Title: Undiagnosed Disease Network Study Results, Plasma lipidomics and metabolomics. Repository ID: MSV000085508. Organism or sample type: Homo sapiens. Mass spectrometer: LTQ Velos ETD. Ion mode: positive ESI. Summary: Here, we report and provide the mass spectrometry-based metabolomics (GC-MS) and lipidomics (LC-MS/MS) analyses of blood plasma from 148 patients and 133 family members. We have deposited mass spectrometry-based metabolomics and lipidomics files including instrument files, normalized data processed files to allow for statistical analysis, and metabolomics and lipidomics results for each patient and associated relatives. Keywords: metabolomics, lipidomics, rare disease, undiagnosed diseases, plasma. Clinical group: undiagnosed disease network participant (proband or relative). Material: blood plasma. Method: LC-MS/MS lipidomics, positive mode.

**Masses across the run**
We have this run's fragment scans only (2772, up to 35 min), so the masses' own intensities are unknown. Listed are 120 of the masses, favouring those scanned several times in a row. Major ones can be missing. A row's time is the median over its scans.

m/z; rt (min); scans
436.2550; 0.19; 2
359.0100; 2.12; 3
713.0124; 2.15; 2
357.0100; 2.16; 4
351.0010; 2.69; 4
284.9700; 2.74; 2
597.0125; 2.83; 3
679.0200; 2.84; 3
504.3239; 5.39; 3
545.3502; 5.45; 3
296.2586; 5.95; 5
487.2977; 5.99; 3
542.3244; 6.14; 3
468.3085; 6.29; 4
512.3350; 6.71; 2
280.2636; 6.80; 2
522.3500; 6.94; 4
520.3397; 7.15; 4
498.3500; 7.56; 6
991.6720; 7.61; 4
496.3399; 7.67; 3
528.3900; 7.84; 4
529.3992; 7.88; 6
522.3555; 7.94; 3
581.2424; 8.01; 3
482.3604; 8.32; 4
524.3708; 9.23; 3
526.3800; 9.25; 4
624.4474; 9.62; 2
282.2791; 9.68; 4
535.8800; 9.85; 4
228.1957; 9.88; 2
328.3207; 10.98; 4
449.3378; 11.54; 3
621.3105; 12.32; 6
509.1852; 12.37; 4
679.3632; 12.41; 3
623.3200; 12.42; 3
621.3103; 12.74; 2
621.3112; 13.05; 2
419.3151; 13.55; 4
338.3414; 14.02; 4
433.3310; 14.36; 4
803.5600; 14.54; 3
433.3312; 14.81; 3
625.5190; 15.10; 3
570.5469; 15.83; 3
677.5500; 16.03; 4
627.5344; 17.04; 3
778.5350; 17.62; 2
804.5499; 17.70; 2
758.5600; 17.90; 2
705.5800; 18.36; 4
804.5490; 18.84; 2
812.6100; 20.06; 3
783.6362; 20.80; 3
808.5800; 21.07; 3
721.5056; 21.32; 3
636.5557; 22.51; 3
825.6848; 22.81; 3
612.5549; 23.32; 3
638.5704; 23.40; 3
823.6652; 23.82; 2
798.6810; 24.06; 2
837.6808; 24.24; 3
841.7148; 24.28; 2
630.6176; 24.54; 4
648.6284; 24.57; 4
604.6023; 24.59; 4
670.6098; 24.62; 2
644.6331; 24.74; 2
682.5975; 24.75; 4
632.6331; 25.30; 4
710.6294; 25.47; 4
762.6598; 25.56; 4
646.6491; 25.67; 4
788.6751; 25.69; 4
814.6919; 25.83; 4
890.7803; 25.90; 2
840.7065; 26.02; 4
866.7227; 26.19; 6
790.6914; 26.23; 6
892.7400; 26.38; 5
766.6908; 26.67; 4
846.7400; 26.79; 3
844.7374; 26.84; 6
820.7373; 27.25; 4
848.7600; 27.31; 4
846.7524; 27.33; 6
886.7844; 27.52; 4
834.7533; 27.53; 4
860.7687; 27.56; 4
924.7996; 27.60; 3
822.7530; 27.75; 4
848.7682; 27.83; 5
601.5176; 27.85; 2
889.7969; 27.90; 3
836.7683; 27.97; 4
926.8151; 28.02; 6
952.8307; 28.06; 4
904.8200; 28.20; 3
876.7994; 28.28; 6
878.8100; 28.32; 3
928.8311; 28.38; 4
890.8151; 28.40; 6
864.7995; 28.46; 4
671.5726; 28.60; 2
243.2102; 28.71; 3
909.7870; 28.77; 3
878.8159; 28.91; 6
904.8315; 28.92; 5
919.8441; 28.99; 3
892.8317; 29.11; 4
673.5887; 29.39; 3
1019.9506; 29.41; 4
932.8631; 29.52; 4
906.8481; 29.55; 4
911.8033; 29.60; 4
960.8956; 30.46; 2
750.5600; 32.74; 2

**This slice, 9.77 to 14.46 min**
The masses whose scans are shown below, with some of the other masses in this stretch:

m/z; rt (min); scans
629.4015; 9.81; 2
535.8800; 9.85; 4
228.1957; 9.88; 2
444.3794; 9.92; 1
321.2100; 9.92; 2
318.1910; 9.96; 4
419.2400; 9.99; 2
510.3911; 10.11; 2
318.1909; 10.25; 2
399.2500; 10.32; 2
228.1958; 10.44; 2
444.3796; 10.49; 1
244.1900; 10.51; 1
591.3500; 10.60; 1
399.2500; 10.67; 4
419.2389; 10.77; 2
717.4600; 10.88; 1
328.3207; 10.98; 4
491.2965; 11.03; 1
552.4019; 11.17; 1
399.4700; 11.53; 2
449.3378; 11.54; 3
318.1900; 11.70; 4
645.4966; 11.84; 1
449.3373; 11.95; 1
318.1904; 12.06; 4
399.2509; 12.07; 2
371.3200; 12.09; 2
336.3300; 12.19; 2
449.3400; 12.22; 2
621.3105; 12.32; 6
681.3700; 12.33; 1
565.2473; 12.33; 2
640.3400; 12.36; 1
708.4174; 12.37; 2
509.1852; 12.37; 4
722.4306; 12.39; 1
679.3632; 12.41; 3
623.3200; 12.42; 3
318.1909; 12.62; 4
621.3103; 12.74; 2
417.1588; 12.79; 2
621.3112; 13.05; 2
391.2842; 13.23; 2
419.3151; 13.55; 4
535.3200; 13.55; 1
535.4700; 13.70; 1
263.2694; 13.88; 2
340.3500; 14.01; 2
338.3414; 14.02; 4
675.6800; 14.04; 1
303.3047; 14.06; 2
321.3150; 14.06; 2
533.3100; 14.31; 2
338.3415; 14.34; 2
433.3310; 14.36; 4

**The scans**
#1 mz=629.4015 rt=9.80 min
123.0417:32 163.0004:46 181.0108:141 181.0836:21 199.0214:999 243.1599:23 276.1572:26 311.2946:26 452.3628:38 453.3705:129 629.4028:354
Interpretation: Likely formula C35H58O8 ([M+Na]+, ion C35H58NaO8+).
Candidates for C35H58O8 [M+Na]+, with the chance of each:
Cc1c(C)c2c(c(C)c1OC1OC(C(=O)O)C(O)C(O)C1O)CCC(C)(CCCC(C)CCCC(C)CCCC(C)C)O2 (in silico): 0.14
not listed: 0.86
Assigned peaks:
163.0004: C6H4NaO4+
181.0108: C6H6NaO5+
199.0214: C6H8NaO6+
453.3705: C29H50NaO2+ (loss of C6H8O6)
629.4028: C35H58NaO8+ (precursor)

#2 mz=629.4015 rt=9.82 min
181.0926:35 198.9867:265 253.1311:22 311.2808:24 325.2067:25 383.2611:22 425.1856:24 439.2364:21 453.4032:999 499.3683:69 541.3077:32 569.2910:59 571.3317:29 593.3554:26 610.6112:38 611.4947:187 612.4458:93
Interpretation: The ion is C35H58NaO8+. This scan alone may not settle the call.

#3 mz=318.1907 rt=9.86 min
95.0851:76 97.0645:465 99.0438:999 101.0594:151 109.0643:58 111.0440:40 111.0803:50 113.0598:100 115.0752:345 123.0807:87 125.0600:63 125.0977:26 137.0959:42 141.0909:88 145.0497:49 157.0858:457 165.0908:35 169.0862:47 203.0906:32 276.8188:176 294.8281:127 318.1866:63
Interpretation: Likely formula C15H24O6 ([M+NH4]+, ion C15H28NO6+).
Assigned peaks:
95.0851: C7H11+
97.0645: C6H9O+
99.0438: C5H7O2+
101.0594: C5H9O2+
109.0643: C7H9O+
111.0803: C7H11O+
113.0598: C6H9O2+
115.0752: C6H11O2+
123.0807: C8H11O+ (loss of C7H17NO5)
125.0600: C7H9O2+ (loss of C8H19NO4)
137.0959: C9H13O+ (loss of C6H15NO5)
141.0909: C8H13O2+ (loss of C7H15NO4)
145.0497: C6H9O4+ (loss of C9H19NO2)
157.0858: C8H13O3+ (loss of C7H15NO3)
169.0862: C9H13O3+ (loss of C6H15NO3)

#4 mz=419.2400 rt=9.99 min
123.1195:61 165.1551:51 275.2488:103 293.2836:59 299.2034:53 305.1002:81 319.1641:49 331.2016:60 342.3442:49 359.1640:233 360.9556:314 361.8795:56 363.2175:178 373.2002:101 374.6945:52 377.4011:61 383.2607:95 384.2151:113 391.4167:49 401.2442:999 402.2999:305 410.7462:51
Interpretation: Tentative composition C22H36NaO6+.

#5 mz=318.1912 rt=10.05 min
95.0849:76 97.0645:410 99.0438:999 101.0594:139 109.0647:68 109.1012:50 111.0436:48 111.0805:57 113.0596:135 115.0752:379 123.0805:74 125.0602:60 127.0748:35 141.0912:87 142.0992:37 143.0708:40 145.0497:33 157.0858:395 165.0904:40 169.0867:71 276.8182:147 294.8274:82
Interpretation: Likely formula C15H24O6 ([M+NH4]+, ion C15H28NO6+).
Assigned peaks:
95.0849: C7H11+
97.0645: C6H9O+
99.0438: C5H7O2+
101.0594: C5H9O2+
109.0647: C7H9O+
109.1012: C8H13+
111.0436: C6H7O2+
111.0805: C7H11O+
113.0596: C6H9O2+
115.0752: C6H11O2+
123.0805: C8H11O+ (loss of C7H17NO5)
125.0602: C7H9O2+ (loss of C8H19NO4)
141.0912: C8H13O2+ (loss of C7H15NO4)
143.0708: C7H11O3+ (loss of C8H17NO3)
157.0858: C8H13O3+ (loss of C7H15NO3)
165.0904: C10H13O2+
169.0867: C9H13O3+ (loss of C6H15NO3)

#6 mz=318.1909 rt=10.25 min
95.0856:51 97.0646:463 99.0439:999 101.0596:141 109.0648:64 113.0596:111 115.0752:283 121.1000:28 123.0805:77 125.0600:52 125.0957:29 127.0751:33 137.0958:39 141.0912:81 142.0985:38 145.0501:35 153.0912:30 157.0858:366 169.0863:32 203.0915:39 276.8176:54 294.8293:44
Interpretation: Likely formula C15H24O6 ([M+NH4]+, ion C15H28NO6+).
Assigned peaks:
95.0856: C7H11+
97.0646: C6H9O+
99.0439: C5H7O2+
101.0596: C5H9O2+
109.0648: C7H9O+
113.0596: C6H9O2+
115.0752: C6H11O2+
123.0805: C8H11O+ (loss of C7H17NO5)
125.0600: C7H9O2+ (loss of C8H19NO4)
141.0912: C8H13O2+ (loss of C7H15NO4)
157.0858: C8H13O3+ (loss of C7H15NO3)

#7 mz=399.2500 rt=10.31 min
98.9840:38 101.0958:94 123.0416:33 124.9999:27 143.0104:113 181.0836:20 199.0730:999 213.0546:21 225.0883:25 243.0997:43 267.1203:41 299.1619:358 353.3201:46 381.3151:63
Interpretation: Level 3: C18H39O7P | [M+H]+ | Tri(butoxyethyl)phosphate or isomer | CCCCOCCOP(=O)(OCCOCCCC)OCCOCCCC.
Assigned peaks:
98.9840: H4O4P+
101.0958: C6H13O+
124.9999: C2H6O4P+
143.0104: C2H8O5P+
199.0730: C6H16O5P+
225.0883: C8H18O5P+ (loss of C10H22O2)
243.0997: C8H20O6P+ (loss of C10H20O)
299.1619: C12H28O6P+ (loss of C6H12O)

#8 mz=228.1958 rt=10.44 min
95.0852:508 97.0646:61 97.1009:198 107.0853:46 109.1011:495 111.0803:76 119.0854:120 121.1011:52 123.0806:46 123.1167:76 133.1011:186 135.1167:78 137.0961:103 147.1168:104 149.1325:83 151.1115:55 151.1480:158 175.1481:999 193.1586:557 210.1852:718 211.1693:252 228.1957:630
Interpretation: The ion is C13H26NO2+. Class: Fatty Acyls.
Assigned peaks:
95.0852: C7H11+ (loss of C6H15NO2)
97.0646: C6H9O+ (loss of C7H17NO)
97.1009: C7H13+ (loss of C6H13NO2)
107.0853: C8H11+
109.1011: C8H13+ (loss of C5H13NO2)
111.0803: C7H11O+ (loss of C6H15NO)
119.0854: C9H11+
121.1011: C9H13+
123.0806: C8H11O+
123.1167: C9H15+ (loss of C4H11NO2)
133.1011: C10H13+
135.1167: C10H15+
147.1168: C11H15+
149.1325: C11H17+
151.1115: C10H15O+
151.1480: C11H19+ (loss of C2H7NO2)
175.1481: C13H19+ (loss of 2 H2O + NH3)
193.1586: C13H21O+ (loss of H2O + NH3)
210.1852: C13H24NO+ (loss of H2O)
211.1693: C13H23O2+ (loss of NH3)
228.1957: C13H26NO2+ (precursor)

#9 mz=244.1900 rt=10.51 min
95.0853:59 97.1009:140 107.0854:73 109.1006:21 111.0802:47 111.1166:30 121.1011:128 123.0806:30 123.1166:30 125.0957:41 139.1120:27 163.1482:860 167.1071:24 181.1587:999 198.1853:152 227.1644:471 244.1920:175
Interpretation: The ion is C13H26NO3+.
Assigned peaks:
95.0853: C7H11+ (loss of C6H15NO3)
97.1009: C7H13+ (loss of C6H13NO3)
107.0854: C8H11+
111.0802: C7H11O+ (loss of C6H15NO2)
121.1011: C9H13+
125.0957: C8H13O+ (loss of C5H13NO2)
163.1482: C12H19+
181.1587: C12H21O+ (loss of CH5NO2)
198.1853: C12H24NO+ (loss of CH2O2)
227.1644: C13H23O3+ (loss of NH3)
244.1920: C13H26NO3+ (precursor)

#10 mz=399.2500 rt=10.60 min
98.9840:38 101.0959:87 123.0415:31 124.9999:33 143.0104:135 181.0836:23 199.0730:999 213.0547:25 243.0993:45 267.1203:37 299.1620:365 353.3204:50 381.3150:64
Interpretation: Formula C18H39O7P, ion [M+H]+. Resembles Tri(butoxyethyl)phosphate (O(CCOCCCC)P(=O)(OCCOCCCC)OCCOCCCC) but not peak for peak; possibly an isomer.
Assigned peaks:
98.9840: H4O4P+
101.0959: C6H13O+
124.9999: C2H6O4P+
143.0104: C2H8O5P+
199.0730: C6H16O5P+
243.0993: C8H20O6P+ (loss of C10H20O)
299.1620: C12H28O6P+ (loss of C6H12O)

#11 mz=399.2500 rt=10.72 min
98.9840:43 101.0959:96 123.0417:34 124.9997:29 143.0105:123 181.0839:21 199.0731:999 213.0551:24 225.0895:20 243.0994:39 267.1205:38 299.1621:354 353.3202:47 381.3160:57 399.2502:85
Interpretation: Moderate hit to Tri(butoxyethyl)phosphate, CCCCOCCOP(=O)(OCCOCCCC)OCCOCCCC; C18H39O7P as [M+H]+. The formula is firmer than the structure.
Assigned peaks:
98.9840: H4O4P+
101.0959: C6H13O+
124.9997: C2H6O4P+
143.0105: C2H8O5P+
199.0731: C6H16O5P+
225.0895: C8H18O5P+ (loss of C10H22O2)
243.0994: C8H20O6P+ (loss of C10H20O)
299.1621: C12H28O6P+ (loss of C6H12O)
399.2502: C18H40O7P+ (precursor)

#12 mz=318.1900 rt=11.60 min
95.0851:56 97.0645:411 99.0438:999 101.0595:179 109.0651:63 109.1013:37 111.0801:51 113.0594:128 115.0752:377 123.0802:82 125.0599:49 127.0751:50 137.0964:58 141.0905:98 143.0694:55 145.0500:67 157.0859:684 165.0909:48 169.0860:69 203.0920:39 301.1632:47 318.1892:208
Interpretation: The ion is C15H28NO6+.
Assigned peaks:
95.0851: C7H11+
97.0645: C6H9O+
99.0438: C5H7O2+
101.0595: C5H9O2+
109.0651: C7H9O+
111.0801: C7H11O+
113.0594: C6H9O2+
115.0752: C6H11O2+
123.0802: C8H11O+ (loss of C7H17NO5)
125.0599: C7H9O2+ (loss of C8H19NO4)
127.0751: C7H11O2+ (loss of C8H17NO4)
137.0964: C9H13O+ (loss of C6H15NO5)
141.0905: C8H13O2+ (loss of C7H15NO4)
143.0694: C7H11O3+ (loss of C8H17NO3)
145.0500: C6H9O4+ (loss of C9H19NO2)
157.0859: C8H13O3+ (loss of C7H15NO3)
165.0909: C10H13O2+
169.0860: C9H13O3+ (loss of C6H15NO3)
301.1632: C15H25O6+ (loss of NH3)
318.1892: C15H28NO6+ (precursor)

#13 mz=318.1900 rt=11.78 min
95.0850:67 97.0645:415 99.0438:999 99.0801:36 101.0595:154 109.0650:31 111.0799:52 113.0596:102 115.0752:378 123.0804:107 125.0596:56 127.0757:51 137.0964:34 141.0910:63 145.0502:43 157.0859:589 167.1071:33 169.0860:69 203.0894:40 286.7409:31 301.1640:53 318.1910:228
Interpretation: The ion is C15H28NO6+.
Assigned peaks:
95.0850: C7H11+
97.0645: C6H9O+
99.0438: C5H7O2+
101.0595: C5H9O2+
111.0799: C7H11O+
113.0596: C6H9O2+
115.0752: C6H11O2+
123.0804: C8H11O+ (loss of C7H17NO5)
125.0596: C7H9O2+ (loss of C8H19NO4)
127.0757: C7H11O2+ (loss of C8H17NO4)
141.0910: C8H13O2+ (loss of C7H15NO4)
145.0502: C6H9O4+ (loss of C9H19NO2)
157.0859: C8H13O3+ (loss of C7H15NO3)
169.0860: C9H13O3+ (loss of C6H15NO3)
301.1640: C15H25O6+ (loss of NH3)
318.1910: C15H28NO6+ (precursor)

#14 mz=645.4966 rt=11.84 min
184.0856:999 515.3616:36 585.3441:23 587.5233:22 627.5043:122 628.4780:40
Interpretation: Tentative composition C35H70N2O6P+.

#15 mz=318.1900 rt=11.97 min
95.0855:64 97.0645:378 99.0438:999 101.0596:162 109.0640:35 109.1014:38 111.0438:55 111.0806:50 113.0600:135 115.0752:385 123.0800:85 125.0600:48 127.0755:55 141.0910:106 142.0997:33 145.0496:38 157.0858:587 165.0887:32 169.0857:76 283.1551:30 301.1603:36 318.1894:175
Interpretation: Likely formula C15H24O6 ([M+NH4]+, ion C15H28NO6+).
Assigned peaks:
95.0855: C7H11+
97.0645: C6H9O+
99.0438: C5H7O2+
101.0596: C5H9O2+
111.0438: C6H7O2+
111.0806: C7H11O+
113.0600: C6H9O2+
115.0752: C6H11O2+
123.0800: C8H11O+ (loss of C7H17NO5)
125.0600: C7H9O2+ (loss of C8H19NO4)
127.0755: C7H11O2+ (loss of C8H17NO4)
141.0910: C8H13O2+ (loss of C7H15NO4)
157.0858: C8H13O3+ (loss of C7H15NO3)
169.0857: C9H13O3+ (loss of C6H15NO3)
318.1894: C15H28NO6+ (precursor)

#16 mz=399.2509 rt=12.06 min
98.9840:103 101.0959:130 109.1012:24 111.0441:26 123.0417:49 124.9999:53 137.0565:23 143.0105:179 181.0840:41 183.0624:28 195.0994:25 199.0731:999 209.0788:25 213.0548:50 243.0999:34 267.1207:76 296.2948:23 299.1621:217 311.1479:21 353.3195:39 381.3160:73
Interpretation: Tentative: Tri(butoxyethyl)phosphate (C18H39O7P, [M+H]+), CCCCOCCOP(=O)(OCCOCCCC)OCCOCCCC, or a close isomer.
Assigned peaks:
98.9840: H4O4P+
101.0959: C6H13O+
124.9999: C2H6O4P+
143.0105: C2H8O5P+
199.0731: C6H16O5P+
243.0999: C8H20O6P+ (loss of C10H20O)
299.1621: C12H28O6P+ (loss of C6H12O)

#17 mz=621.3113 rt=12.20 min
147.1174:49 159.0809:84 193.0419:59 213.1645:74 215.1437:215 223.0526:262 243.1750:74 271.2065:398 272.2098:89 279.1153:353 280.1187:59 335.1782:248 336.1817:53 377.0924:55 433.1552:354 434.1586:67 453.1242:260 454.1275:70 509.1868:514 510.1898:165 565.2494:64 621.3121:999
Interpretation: Likely formula C33H50O7P2 ([M+H]+, ion C33H51O7P2+). Class: Benzene and substituted derivatives.
Assigned peaks:
147.1174: C11H15+
159.0809: C11H11O+
213.1645: C16H21+
215.1437: C15H19O+
223.0526: C11H12O3P+
243.1750: C17H23O+
271.2065: C19H27O+
279.1153: C15H20O3P+
377.0924: C15H23O7P2+
433.1552: C19H31O7P2+ (loss of C14H20)
453.1242: C21H27O7P2+ (loss of C12H24)
509.1868: C25H35O7P2+ (loss of C8H16)
565.2494: C29H43O7P2+ (loss of C4H8)
621.3121: C33H51O7P2+ (precursor)

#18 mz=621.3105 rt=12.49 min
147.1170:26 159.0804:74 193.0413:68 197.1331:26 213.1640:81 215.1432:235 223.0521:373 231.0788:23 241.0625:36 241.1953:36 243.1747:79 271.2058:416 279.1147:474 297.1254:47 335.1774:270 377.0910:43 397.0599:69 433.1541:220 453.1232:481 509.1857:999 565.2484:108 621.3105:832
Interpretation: Likely formula C33H50O7P2 ([M+H]+, ion C33H51O7P2+).
Assigned peaks:
159.0804: C11H11O+
213.1640: C16H21+
215.1432: C15H19O+
223.0521: C11H12O3P+
243.1747: C17H23O+
271.2058: C19H27O+
279.1147: C15H20O3P+
297.1254: C15H22O4P+
335.1774: C19H28O3P+
377.0910: C15H23O7P2+
397.0599: C17H19O7P2+
433.1541: C19H31O7P2+ (loss of C14H20)
453.1232: C21H27O7P2+ (loss of C12H24)
509.1857: C25H35O7P2+ (loss of C8H16)
565.2484: C29H43O7P2+ (loss of C4H8)
621.3105: C33H51O7P2+ (precursor)

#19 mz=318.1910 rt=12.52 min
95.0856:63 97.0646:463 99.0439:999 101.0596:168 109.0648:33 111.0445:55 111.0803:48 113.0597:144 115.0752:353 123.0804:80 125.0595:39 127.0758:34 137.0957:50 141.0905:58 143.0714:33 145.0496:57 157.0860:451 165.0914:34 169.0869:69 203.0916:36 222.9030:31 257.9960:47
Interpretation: Likely formula C15H24O6 ([M+NH4]+, ion C15H28NO6+).
Assigned peaks:
95.0856: C7H11+
97.0646: C6H9O+
99.0439: C5H7O2+
101.0596: C5H9O2+
111.0445: C6H7O2+
111.0803: C7H11O+
113.0597: C6H9O2+
115.0752: C6H11O2+
123.0804: C8H11O+ (loss of C7H17NO5)
137.0957: C9H13O+ (loss of C6H15NO5)
141.0905: C8H13O2+ (loss of C7H15NO4)
145.0496: C6H9O4+ (loss of C9H19NO2)
157.0860: C8H13O3+ (loss of C7H15NO3)

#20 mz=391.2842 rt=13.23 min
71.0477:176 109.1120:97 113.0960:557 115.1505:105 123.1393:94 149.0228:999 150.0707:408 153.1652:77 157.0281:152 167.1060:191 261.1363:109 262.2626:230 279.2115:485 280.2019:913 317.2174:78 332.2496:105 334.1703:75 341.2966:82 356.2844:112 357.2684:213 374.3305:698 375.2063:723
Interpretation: The ion is C24H39O4+. Class: Benzene and substituted derivatives.
Candidates for C24H38O4 [M+H]+, with the chance of each:
Dioctyl Phthalate, CCCCCCCCOC(=O)c1ccccc1C(=O)OCCCCCCCC: 0.04
bis(2-methylheptyl) benzene-1,2-dicarboxylate, CCCCCC(C)COC(=O)c1ccccc1C(=O)OCC(C)CCCCC: 0.03
Diisooctyl phthalate, CC(C)CCCCCOC(=O)c1ccccc1C(=O)OCCCCCC(C)C: 0.03
not listed: 0.90
Assigned peaks:
113.0960: C7H13O+
149.0228: C8H5O3+
167.1060: C10H15O2+
279.2115: C21H27+
280.2019: C17H28O3+•

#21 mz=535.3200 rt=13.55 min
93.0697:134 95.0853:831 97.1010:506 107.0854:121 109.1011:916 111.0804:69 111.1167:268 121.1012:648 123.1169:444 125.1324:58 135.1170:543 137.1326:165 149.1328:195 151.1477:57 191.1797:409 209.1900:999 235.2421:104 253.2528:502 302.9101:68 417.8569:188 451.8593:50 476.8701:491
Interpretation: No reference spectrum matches. Candidate ion formulas, none certain: C37H43O3+, score 0.24. Low-mass fragments fit 151.1477 C11H19+, 149.1328 C11H17+, 137.1326 C10H17+, 135.1170 C10H15+, 125.1324 C9H17+, 123.1169 C9H15+, 121.1012 C9H13+, 111.1167 C8H15+, 111.0804 C7H11O+, 109.1011 C8H13+, 107.0854 C8H11+, 97.1010 C7H13+, 95.0853 C7H11+, 93.0697 C7H9+.

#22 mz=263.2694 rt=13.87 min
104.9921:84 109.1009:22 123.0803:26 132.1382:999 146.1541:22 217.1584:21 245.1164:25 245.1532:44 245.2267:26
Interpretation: Tentative composition C14H35N2O2+.
Assigned peaks:
132.1382: C7H18NO+ (loss of C7H17NO)

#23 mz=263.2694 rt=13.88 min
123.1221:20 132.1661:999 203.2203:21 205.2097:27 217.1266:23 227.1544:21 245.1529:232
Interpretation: Tentative composition C14H35N2O2+. This scan alone may not settle the call. Much of the strong signal is not assigned to this ion.

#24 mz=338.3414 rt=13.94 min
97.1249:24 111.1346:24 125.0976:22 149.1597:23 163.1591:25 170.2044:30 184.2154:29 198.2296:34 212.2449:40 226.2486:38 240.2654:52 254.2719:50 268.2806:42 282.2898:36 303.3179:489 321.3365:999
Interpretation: Tentative composition C22H44NO+. This scan alone may not settle the call.

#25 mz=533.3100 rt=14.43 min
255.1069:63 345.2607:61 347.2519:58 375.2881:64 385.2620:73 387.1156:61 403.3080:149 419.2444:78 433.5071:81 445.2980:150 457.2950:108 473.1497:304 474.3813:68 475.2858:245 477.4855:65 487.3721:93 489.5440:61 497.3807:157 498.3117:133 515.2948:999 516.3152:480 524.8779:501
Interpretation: Tentative composition C30H45O8+.

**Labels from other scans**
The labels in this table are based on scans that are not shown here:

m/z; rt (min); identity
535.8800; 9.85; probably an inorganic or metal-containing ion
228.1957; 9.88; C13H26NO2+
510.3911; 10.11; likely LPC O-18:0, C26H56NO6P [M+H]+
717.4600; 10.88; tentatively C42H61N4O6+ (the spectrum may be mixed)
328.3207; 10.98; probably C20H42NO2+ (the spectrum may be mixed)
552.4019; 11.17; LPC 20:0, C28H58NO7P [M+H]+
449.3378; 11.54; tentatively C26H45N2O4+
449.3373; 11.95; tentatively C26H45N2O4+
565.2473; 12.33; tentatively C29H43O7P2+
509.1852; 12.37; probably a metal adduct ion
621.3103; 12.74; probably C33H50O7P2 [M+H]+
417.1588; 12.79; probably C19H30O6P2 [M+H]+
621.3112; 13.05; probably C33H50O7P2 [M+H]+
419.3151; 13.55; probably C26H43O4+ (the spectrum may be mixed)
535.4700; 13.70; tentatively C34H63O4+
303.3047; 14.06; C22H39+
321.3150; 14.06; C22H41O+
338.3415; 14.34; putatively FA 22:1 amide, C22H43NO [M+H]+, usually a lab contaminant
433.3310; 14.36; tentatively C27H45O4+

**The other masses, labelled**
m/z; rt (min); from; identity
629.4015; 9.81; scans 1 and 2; probably C35H58O8 [M+Na]+
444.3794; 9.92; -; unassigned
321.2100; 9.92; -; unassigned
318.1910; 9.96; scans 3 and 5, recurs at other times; probably C15H24O6 [M+NH4]+ (perhaps background, or a peak's tail)
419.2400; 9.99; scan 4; tentatively C22H36NaO6+
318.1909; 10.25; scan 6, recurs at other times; probably C15H24O6 [M+NH4]+ (perhaps background, or a peak's tail)
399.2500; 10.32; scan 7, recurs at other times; tentatively Tri(butoxyethyl)phosphate or an isomer, C18H39O7P [M+H]+, usually a lab contaminant (perhaps background, or a peak's tail)
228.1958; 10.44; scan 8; C13H26NO2+
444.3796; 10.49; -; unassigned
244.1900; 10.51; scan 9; C13H26NO3+
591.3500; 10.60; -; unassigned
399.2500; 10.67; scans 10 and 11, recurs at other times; tentatively Tri(butoxyethyl)phosphate or an isomer, C18H39O7P [M+H]+, usually a lab contaminant (perhaps background, or a peak's tail)
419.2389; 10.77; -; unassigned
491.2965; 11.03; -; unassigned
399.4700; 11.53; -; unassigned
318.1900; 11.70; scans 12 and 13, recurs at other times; C15H28NO6+ (perhaps background, or a peak's tail)
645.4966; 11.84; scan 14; tentatively C35H70N2O6P+
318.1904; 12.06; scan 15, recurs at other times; probably C15H24O6 [M+NH4]+ (perhaps background, or a peak's tail)
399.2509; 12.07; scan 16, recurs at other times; tentatively Tri(butoxyethyl)phosphate or an isomer, C18H39O7P [M+H]+, usually a lab contaminant (perhaps background, or a peak's tail)
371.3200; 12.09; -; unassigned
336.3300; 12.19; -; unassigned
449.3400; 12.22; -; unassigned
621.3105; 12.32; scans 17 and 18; probably C33H50O7P2 [M+H]+
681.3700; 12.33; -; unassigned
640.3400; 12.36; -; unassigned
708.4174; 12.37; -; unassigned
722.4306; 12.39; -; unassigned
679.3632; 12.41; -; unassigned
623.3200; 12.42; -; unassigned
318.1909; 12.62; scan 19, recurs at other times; probably C15H24O6 [M+NH4]+ (perhaps background, or a peak's tail)
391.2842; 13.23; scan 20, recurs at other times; C24H39O4+ (perhaps background, or a peak's tail)
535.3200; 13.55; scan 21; unassigned
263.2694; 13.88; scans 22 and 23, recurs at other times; tentatively C14H35N2O2+ (perhaps background, or a peak's tail)
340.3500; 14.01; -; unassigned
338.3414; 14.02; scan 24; tentatively C22H44NO+
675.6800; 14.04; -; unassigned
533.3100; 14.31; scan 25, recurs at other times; tentatively C30H45O8+ (perhaps background, or a peak's tail)